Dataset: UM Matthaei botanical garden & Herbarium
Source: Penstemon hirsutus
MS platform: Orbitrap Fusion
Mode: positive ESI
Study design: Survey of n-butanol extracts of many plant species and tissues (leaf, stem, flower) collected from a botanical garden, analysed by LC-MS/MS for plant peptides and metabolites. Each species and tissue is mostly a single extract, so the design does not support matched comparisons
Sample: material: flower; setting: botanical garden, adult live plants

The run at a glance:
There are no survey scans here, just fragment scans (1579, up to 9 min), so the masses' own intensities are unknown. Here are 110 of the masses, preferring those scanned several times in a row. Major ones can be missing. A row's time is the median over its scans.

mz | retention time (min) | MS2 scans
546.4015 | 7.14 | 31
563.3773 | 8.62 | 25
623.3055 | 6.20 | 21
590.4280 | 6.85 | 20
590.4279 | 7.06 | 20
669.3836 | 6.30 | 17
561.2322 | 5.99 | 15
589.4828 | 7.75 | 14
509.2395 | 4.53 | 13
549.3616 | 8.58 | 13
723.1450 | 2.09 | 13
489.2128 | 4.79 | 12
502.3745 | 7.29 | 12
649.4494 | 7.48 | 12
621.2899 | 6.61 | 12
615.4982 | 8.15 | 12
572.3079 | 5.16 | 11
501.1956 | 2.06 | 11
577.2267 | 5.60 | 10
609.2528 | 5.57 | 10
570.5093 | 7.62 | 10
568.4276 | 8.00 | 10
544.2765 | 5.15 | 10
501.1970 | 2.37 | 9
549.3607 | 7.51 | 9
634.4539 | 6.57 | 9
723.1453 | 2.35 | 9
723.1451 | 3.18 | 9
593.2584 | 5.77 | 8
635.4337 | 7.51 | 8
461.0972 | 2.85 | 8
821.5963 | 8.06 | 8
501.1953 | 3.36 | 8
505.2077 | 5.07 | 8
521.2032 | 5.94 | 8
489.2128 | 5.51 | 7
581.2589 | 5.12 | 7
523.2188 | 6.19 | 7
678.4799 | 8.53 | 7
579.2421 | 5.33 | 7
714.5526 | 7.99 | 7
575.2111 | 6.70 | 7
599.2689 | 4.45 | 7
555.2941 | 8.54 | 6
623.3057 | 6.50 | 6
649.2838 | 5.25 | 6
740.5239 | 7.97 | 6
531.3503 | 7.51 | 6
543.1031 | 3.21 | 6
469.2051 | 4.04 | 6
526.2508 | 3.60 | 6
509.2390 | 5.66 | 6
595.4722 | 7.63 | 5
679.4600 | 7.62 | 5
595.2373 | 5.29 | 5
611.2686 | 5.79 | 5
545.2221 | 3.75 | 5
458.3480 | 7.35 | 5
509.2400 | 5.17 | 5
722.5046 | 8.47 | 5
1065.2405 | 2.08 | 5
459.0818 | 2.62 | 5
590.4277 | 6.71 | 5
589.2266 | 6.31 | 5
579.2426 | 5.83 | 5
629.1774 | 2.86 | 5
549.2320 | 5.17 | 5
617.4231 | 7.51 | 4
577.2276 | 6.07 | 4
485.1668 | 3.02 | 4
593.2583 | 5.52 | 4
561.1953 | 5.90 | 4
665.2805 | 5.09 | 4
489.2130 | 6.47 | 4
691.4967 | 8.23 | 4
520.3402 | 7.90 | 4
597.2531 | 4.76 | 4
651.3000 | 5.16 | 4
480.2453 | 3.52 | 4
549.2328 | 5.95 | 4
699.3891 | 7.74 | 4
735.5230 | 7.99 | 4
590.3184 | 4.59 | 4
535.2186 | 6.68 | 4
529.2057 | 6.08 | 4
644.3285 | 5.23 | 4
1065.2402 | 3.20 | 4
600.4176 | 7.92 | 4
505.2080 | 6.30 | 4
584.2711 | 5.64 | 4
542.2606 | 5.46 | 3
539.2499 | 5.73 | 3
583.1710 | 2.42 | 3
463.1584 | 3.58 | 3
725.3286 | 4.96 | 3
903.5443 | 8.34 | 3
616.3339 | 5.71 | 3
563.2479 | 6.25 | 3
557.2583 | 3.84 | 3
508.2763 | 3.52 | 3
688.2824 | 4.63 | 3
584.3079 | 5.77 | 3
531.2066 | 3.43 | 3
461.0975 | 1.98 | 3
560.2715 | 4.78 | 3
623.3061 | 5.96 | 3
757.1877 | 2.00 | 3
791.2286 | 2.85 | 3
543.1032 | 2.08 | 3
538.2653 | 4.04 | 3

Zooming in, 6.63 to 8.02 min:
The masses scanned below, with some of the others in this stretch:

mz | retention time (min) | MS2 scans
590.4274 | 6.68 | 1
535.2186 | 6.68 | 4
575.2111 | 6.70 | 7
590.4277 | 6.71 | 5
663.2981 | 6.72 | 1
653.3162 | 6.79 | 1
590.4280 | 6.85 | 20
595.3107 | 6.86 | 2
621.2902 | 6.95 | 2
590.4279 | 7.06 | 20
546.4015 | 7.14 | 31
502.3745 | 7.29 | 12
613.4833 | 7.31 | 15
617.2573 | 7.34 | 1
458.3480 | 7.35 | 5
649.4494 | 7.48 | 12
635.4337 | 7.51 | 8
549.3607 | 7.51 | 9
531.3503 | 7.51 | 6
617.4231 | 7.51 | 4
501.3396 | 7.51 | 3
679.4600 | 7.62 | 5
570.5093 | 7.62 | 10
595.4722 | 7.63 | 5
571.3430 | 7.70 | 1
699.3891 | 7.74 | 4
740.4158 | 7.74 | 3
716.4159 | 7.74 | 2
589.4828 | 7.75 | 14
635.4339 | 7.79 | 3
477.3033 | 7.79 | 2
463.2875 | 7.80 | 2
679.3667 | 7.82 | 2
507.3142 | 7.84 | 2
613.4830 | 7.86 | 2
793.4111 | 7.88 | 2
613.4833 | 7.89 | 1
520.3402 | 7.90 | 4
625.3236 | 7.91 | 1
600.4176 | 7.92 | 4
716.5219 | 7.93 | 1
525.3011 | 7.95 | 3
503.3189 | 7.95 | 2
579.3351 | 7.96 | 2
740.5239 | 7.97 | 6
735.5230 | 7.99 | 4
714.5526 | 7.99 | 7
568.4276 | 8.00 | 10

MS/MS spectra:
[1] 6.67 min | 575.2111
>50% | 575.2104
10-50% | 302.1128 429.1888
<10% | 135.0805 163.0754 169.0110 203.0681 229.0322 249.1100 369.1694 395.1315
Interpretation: Best ion formula, uncertain: C27H36NaO12+.
Peak assignments:
135.0805 C9H11O+
163.0754 C10H11O2+
169.0110 C5H6NaO5+
203.0681 C10H12NaO3+
229.0322 C7H10NaO7+
249.1100 C12H18NaO4+
302.1128 C15H19NaO5+•
395.1315 C17H24NaO9+
429.1888 C22H30NaO7+
575.2104 C27H36NaO12+ (precursor)

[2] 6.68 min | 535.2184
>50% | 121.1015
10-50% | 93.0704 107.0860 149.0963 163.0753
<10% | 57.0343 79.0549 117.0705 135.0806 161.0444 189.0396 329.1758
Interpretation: Composition C27H35O11+; not identified further.
Peak assignments:
79.0549 C6H7+
93.0704 C7H9+
107.0860 C8H11+
117.0705 C9H9+
121.1015 C9H13+
135.0806 C9H11O+
149.0963 C10H13O+
163.0753 C10H11O2+
189.0396 C7H9O6+
329.1758 C20H25O4+

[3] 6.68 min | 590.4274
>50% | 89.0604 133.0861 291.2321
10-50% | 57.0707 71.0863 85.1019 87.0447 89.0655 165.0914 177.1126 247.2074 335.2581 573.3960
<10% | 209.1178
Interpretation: Tentatively CCCCCCCCCc1ccc(OCCOCCOCCOCCOCCOCCOCCOCCO)cc1 or a related isomer (C31H56O9, [M+NH4]+). Class: Phenol ethers.
Candidates for C31H56O9 [M+NH4]+, with the chance of each:
0.42 CCCCCCCCCc1ccc(OCCOCCOCCOCCOCCOCCOCCOCCO)cc1
0.07 CCCCCCC(C)(C)c1ccc(OCCOCCOCCOCCOCCOCCOCCOCCO)cc1
0.03 CCC(C)CCC(CC)c1ccc(OCCOCCOCCOCCOCCOCCOCCOCCO)cc1
0.48 other
Peak assignments:
57.0707 C4H9+
71.0863 C5H11+
85.1019 C6H13+
87.0447 C4H7O2+
165.0914 C10H13O2+
209.1178 C12H17O3+
247.2074 C17H27O+
291.2321 C19H31O2+

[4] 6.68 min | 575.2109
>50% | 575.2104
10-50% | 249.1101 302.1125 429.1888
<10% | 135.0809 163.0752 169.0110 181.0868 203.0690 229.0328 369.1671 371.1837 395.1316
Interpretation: Best ion formula, uncertain: C27H36NaO12+.
Peak assignments:
169.0110 C5H6NaO5+
203.0690 C10H12NaO3+
229.0328 C7H10NaO7+
249.1101 C12H18NaO4+
302.1125 C15H19NaO5+•
369.1671 C20H26NaO5+
395.1316 C17H24NaO9+
429.1888 C22H30NaO7+
575.2104 C27H36NaO12+ (precursor)

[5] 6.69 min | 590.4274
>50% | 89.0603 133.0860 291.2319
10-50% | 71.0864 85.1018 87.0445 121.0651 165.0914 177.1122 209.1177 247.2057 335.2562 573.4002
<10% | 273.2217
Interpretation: Tentatively CCCCCCCCCc1ccc(OCCOCCOCCOCCOCCOCCOCCOCCO)cc1 or a related isomer (C31H56O9, [M+NH4]+). Class: Phenol ethers.
Candidates for C31H56O9 [M+NH4]+, with the chance of each:
0.30 CCCCCCCCCc1ccc(OCCOCCOCCOCCOCCOCCOCCOCCO)cc1
0.20 CCCCCCC(C)(C)c1ccc(OCCOCCOCCOCCOCCOCCOCCOCCO)cc1
0.50 other
Peak assignments:
71.0864 C5H11+
85.1018 C6H13+
87.0445 C4H7O2+
121.0651 C8H9O+
165.0914 C10H13O2+
209.1177 C12H17O3+
247.2057 C17H27O+
273.2217 C19H29O+
291.2319 C19H31O2+
573.4002 C31H57O9+

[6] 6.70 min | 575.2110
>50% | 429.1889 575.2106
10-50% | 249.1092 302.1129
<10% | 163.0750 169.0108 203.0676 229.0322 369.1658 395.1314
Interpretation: Best ion formula, uncertain: C27H36NaO12+.
Peak assignments:
169.0108 C5H6NaO5+
203.0676 C10H12NaO3+
229.0322 C7H10NaO7+
249.1092 C12H18NaO4+
302.1129 C15H19NaO5+•
395.1314 C17H24NaO9+
429.1889 C22H30NaO7+
575.2106 C27H36NaO12+ (precursor)

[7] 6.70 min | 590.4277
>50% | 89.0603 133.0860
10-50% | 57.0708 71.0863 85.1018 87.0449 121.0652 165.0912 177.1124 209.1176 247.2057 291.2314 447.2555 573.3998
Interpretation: Tentatively CCCCCCCCCc1ccc(OCCOCCOCCOCCOCCOCCOCCOCCO)cc1 or a related isomer (C31H56O9, [M+NH4]+). Class: Phenol ethers.
Candidates for C31H56O9 [M+NH4]+, with the chance of each:
0.42 CCCCCCCCCc1ccc(OCCOCCOCCOCCOCCOCCOCCOCCO)cc1
0.07 CCCCCCC(C)(C)c1ccc(OCCOCCOCCOCCOCCOCCOCCOCCO)cc1
0.03 CCC(C)CCC(CC)c1ccc(OCCOCCOCCOCCOCCOCCOCCOCCO)cc1
0.48 other
Peak assignments:
57.0708 C4H9+
71.0863 C5H11+
85.1018 C6H13+
87.0449 C4H7O2+
121.0652 C8H9O+
165.0912 C10H13O2+
209.1176 C12H17O3+
247.2057 C17H27O+
291.2314 C19H31O2+
573.3998 C31H57O9+

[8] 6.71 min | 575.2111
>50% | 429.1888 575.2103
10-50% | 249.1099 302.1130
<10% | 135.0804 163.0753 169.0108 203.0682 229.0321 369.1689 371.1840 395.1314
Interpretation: Best ion formula, uncertain: C27H36NaO12+.
Peak assignments:
163.0753 C10H11O2+
169.0108 C5H6NaO5+
203.0682 C10H12NaO3+
229.0321 C7H10NaO7+
249.1099 C12H18NaO4+
302.1130 C15H19NaO5+•
371.1840 C20H28NaO5+
395.1314 C17H24NaO9+
429.1888 C22H30NaO7+
575.2103 C27H36NaO12+ (precursor)

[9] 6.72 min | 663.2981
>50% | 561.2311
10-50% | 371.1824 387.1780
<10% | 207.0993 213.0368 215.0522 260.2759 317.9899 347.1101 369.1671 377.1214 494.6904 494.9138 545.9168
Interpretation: Ion C32H48NaO13+, likely [M+Na]+ of C32H48O13; structure open. Class: Prenol lipids.
Peak assignments:
207.0993 C10H16NaO3+
213.0368 C7H10NaO6+
215.0522 C7H12NaO6+
347.1101 C16H20NaO7+
369.1671 C20H26NaO5+
371.1824 C20H28NaO5+
377.1214 C17H22NaO8+
387.1780 C20H28NaO6+
561.2311 C27H38NaO11+

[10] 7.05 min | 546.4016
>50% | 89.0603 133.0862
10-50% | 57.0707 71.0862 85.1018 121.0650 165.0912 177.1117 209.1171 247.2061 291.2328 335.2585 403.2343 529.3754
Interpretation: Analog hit: Nonoxynol-9 | CCCCCCCCCc1ccc(OCCOCCOCCOCCOCCOCCOCCOCCOCCO)cc1 | [M+NH4]+ | delta -88.0524 | -C4H8O2. (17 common, 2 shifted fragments) Formula C29H52O8, [M+NH4]+. The scaffold is a hypothesis.
Peak assignments:
57.0707 C4H9+
71.0862 C5H11+
85.1018 C6H13+
121.0650 C8H9O+
165.0912 C10H13O2+
209.1171 C12H17O3+
247.2061 C17H27O+
291.2328 C19H31O2+
403.2343 C20H35O8+
529.3754 C29H53O8+

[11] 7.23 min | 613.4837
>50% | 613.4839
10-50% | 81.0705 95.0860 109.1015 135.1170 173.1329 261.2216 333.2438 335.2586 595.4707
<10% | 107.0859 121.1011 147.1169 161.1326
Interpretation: Ion C39H65O5+, likely [M+H]+ of C39H64O5; structure open. Class: Glycerolipids.
Peak assignments:
81.0705 C6H9+
95.0860 C7H11+
107.0859 C8H11+
109.1015 C8H13+
121.1011 C9H13+
135.1170 C10H15+
147.1169 C11H15+
161.1326 C12H17+
173.1329 C13H17+
261.2216 C18H29O+
333.2438 C21H33O3+
335.2586 C21H35O3+
595.4707 C39H63O4+
613.4839 C39H65O5+ (precursor)

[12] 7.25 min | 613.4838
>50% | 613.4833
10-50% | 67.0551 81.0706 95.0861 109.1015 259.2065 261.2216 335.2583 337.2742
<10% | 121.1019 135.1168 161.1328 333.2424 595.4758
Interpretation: Ion C39H65O5+, likely [M+H]+ of C39H64O5; structure open. Class: Glycerolipids.
Peak assignments:
67.0551 C5H7+
81.0706 C6H9+
95.0861 C7H11+
109.1015 C8H13+
121.1019 C9H13+
135.1168 C10H15+
161.1328 C12H17+
259.2065 C18H27O+
261.2216 C18H29O+
333.2424 C21H33O3+
335.2583 C21H35O3+
337.2742 C21H37O3+
595.4758 C39H63O4+
613.4833 C39H65O5+ (precursor)

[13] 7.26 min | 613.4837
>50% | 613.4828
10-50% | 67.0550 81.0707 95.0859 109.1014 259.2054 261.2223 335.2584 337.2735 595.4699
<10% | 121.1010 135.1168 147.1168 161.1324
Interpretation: Ion C39H65O5+, likely [M+H]+ of C39H64O5; structure open. Class: Glycerolipids.
Peak assignments:
67.0550 C5H7+
81.0707 C6H9+
95.0859 C7H11+
109.1014 C8H13+
121.1010 C9H13+
135.1168 C10H15+
147.1168 C11H15+
161.1324 C12H17+
259.2054 C18H27O+
261.2223 C18H29O+
335.2584 C21H35O3+
337.2735 C21H37O3+
613.4828 C39H65O5+ (precursor)

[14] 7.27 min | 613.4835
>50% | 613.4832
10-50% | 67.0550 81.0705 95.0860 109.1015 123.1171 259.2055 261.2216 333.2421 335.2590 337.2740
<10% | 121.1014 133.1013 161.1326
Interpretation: Ion C39H65O5+, likely [M+H]+ of C39H64O5; structure open. Class: Glycerolipids.
Peak assignments:
67.0550 C5H7+
81.0705 C6H9+
95.0860 C7H11+
109.1015 C8H13+
121.1014 C9H13+
123.1171 C9H15+
133.1013 C10H13+
161.1326 C12H17+
259.2055 C18H27O+
261.2216 C18H29O+
333.2421 C21H33O3+
335.2590 C21H35O3+
337.2740 C21H37O3+
613.4832 C39H65O5+ (precursor)

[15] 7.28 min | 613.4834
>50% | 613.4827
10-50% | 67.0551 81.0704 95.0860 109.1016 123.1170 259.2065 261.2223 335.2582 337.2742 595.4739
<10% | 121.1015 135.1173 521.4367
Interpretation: Ion C39H65O5+, likely [M+H]+ of C39H64O5; structure open. Class: Glycerolipids.
Peak assignments:
67.0551 C5H7+
81.0704 C6H9+
95.0860 C7H11+
109.1016 C8H13+
121.1015 C9H13+
123.1170 C9H15+
135.1173 C10H15+
259.2065 C18H27O+
261.2223 C18H29O+
335.2582 C21H35O3+
337.2742 C21H37O3+
521.4367 C36H57O2+
595.4739 C39H63O4+
613.4827 C39H65O5+ (precursor)

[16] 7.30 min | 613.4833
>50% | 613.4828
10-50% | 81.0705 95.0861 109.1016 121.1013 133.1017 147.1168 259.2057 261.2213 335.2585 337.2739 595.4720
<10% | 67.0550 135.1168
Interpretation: Ion C39H65O5+, likely [M+H]+ of C39H64O5; structure open. Class: Glycerolipids.
Peak assignments:
67.0550 C5H7+
81.0705 C6H9+
95.0861 C7H11+
109.1016 C8H13+
121.1013 C9H13+
133.1017 C10H13+
135.1168 C10H15+
147.1168 C11H15+
259.2057 C18H27O+
261.2213 C18H29O+
335.2585 C21H35O3+
337.2739 C21H37O3+
595.4720 C39H63O4+
613.4828 C39H65O5+ (precursor)

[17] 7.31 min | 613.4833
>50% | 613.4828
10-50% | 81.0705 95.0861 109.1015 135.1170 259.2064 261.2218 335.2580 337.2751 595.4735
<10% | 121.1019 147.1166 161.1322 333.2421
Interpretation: Ion C39H65O5+, likely [M+H]+ of C39H64O5; structure open. Class: Glycerolipids.
Peak assignments:
81.0705 C6H9+
95.0861 C7H11+
109.1015 C8H13+
121.1019 C9H13+
135.1170 C10H15+
147.1166 C11H15+
161.1322 C12H17+
259.2064 C18H27O+
261.2218 C18H29O+
333.2421 C21H33O3+
335.2580 C21H35O3+
337.2751 C21H37O3+
595.4735 C39H63O4+
613.4828 C39H65O5+ (precursor)

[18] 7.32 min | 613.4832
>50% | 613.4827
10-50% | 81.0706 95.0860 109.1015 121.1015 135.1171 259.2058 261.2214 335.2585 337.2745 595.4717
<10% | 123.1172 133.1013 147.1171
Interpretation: Ion C39H65O5+, likely [M+H]+ of C39H64O5; structure open. Class: Glycerolipids.
Peak assignments:
81.0706 C6H9+
95.0860 C7H11+
109.1015 C8H13+
121.1015 C9H13+
123.1172 C9H15+
133.1013 C10H13+
135.1171 C10H15+
147.1171 C11H15+
259.2058 C18H27O+
261.2214 C18H29O+
335.2585 C21H35O3+
337.2745 C21H37O3+
595.4717 C39H63O4+
613.4827 C39H65O5+ (precursor)

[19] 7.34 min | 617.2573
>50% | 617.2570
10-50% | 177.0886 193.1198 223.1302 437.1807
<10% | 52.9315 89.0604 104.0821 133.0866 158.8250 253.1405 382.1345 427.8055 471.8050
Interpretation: Best ion formula, uncertain: C30H42NaO12+.
Peak assignments:
89.0604 C4H9O2+
133.0866 C6H13O3+
177.0886 C9H14NaO2+
193.1198 C10H18NaO2+
223.1302 C11H20NaO3+
253.1405 C12H22NaO4+
617.2570 C30H42NaO12+ (precursor)

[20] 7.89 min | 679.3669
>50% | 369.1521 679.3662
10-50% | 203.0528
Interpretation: Best ion formula, uncertain: C34H56NaO12+.
Peak assignments:
203.0528 C6H12NaO6+
369.1521 C16H26NaO8+
679.3662 C34H56NaO12+ (precursor)

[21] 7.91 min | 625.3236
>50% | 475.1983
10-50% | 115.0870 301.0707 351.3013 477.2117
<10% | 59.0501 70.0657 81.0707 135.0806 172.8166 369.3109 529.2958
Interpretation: Fragments with one fitting formula: 135.0806 C9H11O+, 115.0870 C5H11N2O+, 70.0657 C4H8N+.

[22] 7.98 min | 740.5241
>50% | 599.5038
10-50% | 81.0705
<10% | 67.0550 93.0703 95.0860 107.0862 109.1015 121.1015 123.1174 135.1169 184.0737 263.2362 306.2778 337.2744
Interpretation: Composition C41H75NO8P+; not identified further. Class: Glycerophospholipids.
Peak assignments:
67.0550 C5H7+
81.0705 C6H9+
95.0860 C7H11+
107.0862 C8H11+
109.1015 C8H13+
121.1015 C9H13+
123.1174 C9H15+
184.0737 C5H15NO4P+
263.2362 C18H31O+
599.5038 C39H67O4+

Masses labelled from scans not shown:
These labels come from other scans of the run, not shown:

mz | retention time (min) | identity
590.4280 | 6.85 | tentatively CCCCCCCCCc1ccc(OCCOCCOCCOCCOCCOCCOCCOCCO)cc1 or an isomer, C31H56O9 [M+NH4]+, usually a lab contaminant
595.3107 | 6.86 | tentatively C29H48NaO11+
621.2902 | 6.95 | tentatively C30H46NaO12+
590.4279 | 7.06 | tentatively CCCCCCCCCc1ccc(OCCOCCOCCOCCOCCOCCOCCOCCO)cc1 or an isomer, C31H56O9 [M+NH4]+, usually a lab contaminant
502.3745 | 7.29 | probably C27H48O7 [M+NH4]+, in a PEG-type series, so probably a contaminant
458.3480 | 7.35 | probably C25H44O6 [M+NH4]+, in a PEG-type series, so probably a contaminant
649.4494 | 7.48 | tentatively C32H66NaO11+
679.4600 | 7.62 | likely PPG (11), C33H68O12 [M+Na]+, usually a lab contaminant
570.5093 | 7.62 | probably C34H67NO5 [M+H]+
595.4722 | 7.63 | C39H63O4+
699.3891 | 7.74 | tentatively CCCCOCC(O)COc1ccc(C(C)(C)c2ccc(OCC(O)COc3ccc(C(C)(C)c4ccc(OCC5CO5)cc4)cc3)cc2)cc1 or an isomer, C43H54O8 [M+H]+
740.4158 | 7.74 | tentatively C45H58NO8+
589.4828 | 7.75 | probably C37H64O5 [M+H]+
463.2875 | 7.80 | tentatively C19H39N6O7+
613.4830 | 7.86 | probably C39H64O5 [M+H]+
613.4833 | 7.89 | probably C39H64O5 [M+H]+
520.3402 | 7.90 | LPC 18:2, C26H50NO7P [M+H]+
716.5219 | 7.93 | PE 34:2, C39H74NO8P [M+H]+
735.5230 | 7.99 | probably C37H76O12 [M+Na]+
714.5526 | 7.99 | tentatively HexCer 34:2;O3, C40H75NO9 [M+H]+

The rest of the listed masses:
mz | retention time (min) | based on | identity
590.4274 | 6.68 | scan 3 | tentatively CCCCCCCCCc1ccc(OCCOCCOCCOCCOCCOCCOCCOCCO)cc1 or an isomer, C31H56O9 [M+NH4]+, usually a lab contaminant
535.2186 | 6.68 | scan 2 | C27H35O11+
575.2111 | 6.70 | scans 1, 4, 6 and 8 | tentatively C27H36NaO12+
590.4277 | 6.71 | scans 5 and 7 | tentatively CCCCCCCCCc1ccc(OCCOCCOCCOCCOCCOCCOCCOCCO)cc1 or an isomer, C31H56O9 [M+NH4]+, usually a lab contaminant
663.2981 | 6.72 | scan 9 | probably C32H48O13 [M+Na]+
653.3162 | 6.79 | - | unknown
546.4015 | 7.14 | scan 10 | probably C29H52O8 [M+NH4]+, in a PEG-type series, so probably a contaminant
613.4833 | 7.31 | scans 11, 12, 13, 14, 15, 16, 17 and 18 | probably C39H64O5 [M+H]+
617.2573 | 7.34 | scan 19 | tentatively C30H42NaO12+
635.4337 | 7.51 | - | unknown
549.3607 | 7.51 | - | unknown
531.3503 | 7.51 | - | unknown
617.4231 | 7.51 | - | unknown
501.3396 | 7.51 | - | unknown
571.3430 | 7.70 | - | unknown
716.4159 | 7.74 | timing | probably [M+NH4]+ of the molecule that gives 699.3891 (C43H54O8)
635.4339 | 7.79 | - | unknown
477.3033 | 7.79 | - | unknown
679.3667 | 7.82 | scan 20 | tentatively C34H56NaO12+
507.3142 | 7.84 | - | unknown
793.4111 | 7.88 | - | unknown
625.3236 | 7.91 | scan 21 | unknown
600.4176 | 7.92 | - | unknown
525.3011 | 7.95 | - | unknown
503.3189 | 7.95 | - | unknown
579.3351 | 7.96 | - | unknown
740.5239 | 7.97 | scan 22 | C41H75NO8P+
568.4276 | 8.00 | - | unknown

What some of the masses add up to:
- At 7.74 min, 2 masses probably come from one molecule, tentatively CCCCOCC(O)COc1ccc(C(C)(C)c2ccc(OCC(O)COc3ccc(C(C)(C)c4ccc(OCC5CO5)cc4)cc3)cc2)cc1 or an isomer (C43H54O8): 699.3891 [M+H]+ and 716.4159 [M+NH4]+.